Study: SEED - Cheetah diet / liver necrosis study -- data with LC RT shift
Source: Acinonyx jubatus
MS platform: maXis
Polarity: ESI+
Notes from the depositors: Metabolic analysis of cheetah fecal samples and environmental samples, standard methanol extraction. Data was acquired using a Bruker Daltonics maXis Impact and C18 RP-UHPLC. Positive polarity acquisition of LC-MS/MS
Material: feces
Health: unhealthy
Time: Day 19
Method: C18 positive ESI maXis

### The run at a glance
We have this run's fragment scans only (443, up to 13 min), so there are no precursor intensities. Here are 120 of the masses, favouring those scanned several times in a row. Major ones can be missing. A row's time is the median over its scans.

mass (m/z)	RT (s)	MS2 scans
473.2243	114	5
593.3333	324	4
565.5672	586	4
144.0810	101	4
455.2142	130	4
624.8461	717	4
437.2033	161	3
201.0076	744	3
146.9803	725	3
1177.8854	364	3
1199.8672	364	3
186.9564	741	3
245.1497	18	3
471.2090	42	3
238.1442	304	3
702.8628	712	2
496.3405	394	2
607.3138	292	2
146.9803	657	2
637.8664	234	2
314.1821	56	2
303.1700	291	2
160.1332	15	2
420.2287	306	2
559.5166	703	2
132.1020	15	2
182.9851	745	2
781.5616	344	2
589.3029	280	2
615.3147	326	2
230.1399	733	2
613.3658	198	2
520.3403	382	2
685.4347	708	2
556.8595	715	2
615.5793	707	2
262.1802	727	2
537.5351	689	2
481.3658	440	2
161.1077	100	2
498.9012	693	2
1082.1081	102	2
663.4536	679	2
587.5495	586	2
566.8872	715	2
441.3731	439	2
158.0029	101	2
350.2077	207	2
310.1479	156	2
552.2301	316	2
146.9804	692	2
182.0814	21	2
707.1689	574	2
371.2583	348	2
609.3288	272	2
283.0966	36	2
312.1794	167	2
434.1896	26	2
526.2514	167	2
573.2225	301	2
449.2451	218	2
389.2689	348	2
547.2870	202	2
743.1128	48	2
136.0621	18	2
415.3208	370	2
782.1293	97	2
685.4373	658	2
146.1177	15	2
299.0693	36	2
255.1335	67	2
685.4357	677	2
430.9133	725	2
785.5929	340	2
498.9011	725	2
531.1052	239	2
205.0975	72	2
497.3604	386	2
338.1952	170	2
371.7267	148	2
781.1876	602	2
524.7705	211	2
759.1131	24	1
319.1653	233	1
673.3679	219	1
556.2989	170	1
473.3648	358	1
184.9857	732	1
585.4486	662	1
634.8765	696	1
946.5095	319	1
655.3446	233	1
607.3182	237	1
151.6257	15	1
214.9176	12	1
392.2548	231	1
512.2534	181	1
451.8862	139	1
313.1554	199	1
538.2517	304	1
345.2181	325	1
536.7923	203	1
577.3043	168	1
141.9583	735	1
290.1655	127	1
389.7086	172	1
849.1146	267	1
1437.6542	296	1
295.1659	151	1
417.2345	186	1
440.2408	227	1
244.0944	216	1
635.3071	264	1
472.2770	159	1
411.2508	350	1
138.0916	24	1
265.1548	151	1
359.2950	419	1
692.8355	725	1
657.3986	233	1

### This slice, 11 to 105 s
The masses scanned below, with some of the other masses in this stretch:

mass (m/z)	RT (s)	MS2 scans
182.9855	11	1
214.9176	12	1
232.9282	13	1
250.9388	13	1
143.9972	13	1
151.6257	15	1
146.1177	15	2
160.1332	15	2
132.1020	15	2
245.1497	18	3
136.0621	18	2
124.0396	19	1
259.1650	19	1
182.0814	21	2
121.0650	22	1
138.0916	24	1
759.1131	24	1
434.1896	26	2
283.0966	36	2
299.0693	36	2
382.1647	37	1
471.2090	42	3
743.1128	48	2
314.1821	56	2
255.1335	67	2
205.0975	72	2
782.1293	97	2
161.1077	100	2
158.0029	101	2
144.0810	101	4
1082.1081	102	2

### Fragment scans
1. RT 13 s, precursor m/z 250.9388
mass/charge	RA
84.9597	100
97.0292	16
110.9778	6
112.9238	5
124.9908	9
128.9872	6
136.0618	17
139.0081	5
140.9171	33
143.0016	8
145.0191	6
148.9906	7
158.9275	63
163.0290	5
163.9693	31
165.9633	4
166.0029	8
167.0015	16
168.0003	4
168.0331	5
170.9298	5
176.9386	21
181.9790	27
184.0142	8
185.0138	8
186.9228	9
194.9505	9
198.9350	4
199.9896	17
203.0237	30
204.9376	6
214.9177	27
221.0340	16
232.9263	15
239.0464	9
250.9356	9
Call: Losses from the precursor: 2 H2O to 214.9177, C2H2O3 to 176.9386.

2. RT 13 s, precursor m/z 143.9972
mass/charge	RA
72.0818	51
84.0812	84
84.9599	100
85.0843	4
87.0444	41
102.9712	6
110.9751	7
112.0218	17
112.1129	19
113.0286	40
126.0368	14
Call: Unassigned.

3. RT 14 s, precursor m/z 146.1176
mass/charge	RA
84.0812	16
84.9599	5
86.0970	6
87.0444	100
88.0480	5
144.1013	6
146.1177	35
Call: Losses from the precursor: C3H9N to 87.0444. Peaks explained: 87.0444 C4H7O2+, 84.0812 C5H10N+. Tentatively Acetylcholine, CC(=O)OCC[N+](C)(C)C (C7H16NO2, [M]+). (p = 0.57).
Candidates for C7H16NO2 [M]+, with the chance of each: 57% Acetylcholine, CC(=O)OCC[N+](C)(C)C; 9% Deoxycarnitine, C[N+](C)(C)CCCC(=O)O; 34% other

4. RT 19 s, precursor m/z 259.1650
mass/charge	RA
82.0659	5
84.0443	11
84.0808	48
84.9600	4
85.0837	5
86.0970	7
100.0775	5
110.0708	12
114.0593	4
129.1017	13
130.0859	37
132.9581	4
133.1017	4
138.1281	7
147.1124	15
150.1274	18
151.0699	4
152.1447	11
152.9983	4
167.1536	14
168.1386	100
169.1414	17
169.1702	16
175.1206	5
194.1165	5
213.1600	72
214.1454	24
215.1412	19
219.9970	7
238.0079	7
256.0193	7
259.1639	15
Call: Losses from the precursor: CH2O2 to 213.1600. C12H23N2O4+; most likely C12H22N2O4 as [M+H]+. No structure assigned. (p = 0.90)

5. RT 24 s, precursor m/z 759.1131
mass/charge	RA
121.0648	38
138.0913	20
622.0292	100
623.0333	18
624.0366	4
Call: Fragments with one fitting formula: 138.0913 C8H12NO+, 121.0648 C8H9O+.

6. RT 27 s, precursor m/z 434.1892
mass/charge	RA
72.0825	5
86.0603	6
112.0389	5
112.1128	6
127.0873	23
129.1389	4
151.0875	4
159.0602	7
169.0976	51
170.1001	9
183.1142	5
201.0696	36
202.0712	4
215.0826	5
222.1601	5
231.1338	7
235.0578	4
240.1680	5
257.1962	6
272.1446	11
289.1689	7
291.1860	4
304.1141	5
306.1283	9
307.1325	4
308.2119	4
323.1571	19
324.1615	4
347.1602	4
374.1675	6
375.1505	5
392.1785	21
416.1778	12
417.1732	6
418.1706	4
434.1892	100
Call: Losses from the precursor: C2H2O to 392.1785, C2H4O2 to 374.1675. C17H32N5O4S2+; most likely C17H31N5O4S2 as [M+H]+. No structure assigned. (p = 0.83) Likely class: Carboxylic acids and derivatives.

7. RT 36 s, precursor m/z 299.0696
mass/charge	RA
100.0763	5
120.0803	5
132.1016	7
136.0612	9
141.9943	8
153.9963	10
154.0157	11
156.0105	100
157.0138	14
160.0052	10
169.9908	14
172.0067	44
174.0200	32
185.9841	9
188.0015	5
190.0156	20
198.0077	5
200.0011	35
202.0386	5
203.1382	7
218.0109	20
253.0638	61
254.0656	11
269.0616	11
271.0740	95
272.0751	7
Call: Reads as iron adduct ion (FeC11H19N2O4+). (p = 0.75)

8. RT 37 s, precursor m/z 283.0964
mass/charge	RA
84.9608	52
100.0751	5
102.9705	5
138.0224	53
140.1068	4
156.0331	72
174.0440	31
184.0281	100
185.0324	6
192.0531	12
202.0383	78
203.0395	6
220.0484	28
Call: Reads as calcium adduct ion (CaC11H19N2O4+). (p = 0.78)

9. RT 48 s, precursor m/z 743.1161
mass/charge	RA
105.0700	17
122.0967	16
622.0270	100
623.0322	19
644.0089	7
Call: Fragments with one fitting formula: 122.0967 C8H12N+, 105.0700 C8H9+.

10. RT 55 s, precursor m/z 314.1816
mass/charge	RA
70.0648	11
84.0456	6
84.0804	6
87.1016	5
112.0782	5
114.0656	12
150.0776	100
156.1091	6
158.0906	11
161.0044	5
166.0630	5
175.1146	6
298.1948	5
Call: Fragments with one fitting formula: 150.0776 C6H8N5+, 84.0804 C5H10N+, 70.0648 C4H8N+.

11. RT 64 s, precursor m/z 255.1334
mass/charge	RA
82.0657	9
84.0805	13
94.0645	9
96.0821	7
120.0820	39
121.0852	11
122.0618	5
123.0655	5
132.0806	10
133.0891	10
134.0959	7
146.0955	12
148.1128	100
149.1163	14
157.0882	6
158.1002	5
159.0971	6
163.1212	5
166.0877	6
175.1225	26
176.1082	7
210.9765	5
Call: C12H19N2O4+; most likely C12H18N2O4 as [M+H]+. No structure assigned. (p = 0.89)

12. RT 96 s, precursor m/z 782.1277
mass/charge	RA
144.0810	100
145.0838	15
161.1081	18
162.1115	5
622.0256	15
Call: Fragments with one fitting formula: 161.1081 C10H13N2+, 144.0810 C10H10N+.

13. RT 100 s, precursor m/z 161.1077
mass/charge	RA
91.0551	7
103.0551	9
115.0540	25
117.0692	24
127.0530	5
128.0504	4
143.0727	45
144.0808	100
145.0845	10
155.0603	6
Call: Losses from the precursor: NH3 to 144.0808. Likely Tryptamine, NCCc1c[nH]c2ccccc12 (C10H12N2, [M+H]+). (p = 0.83). Likely class: Indoles and derivatives.
Candidates for C10H12N2 [M+H]+, with the chance of each: 83% Tryptamine, NCCc1c[nH]c2ccccc12; 17% other

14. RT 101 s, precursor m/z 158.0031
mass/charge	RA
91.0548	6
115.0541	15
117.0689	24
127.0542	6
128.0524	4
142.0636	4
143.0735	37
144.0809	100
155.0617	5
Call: Unassigned.

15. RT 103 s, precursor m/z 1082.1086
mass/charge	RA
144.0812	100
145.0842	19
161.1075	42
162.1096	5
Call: Fragments with one fitting formula: 161.1075 C10H13N2+, 144.0812 C10H10N+.

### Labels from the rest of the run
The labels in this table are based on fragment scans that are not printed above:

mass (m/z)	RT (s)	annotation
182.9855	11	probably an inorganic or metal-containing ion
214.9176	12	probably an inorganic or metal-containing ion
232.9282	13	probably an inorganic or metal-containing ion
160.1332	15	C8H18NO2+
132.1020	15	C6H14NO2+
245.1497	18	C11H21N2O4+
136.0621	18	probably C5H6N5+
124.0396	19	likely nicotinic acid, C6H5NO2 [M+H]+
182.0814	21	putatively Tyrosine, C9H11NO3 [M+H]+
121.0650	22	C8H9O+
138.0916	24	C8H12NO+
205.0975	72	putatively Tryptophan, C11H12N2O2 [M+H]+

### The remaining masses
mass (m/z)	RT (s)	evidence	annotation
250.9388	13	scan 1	no label
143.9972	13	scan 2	no label
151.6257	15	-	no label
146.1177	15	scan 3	tentatively Acetylcholine, C7H16NO2 [M]+
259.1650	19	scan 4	probably C12H22N2O4 [M+H]+
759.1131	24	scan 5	no label
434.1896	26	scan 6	probably C17H31N5O4S2 [M+H]+
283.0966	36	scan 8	probably a calcium adduct ion
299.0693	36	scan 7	probably an iron adduct ion
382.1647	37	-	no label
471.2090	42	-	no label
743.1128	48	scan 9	no label
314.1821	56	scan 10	no label
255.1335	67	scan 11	probably C12H18N2O4 [M+H]+
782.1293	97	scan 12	no label
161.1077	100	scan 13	likely Tryptamine, C10H12N2 [M+H]+
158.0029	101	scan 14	no label
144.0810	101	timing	probably [M+H-NH3]+ of the molecule that gives 161.1077 (likely Tryptamine)
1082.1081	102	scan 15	no label

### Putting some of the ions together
- At 100 s, 2 masses probably come from one molecule, likely Tryptamine (C10H12N2): 161.1077 [M+H]+ and 144.0810 [M+H-NH3]+.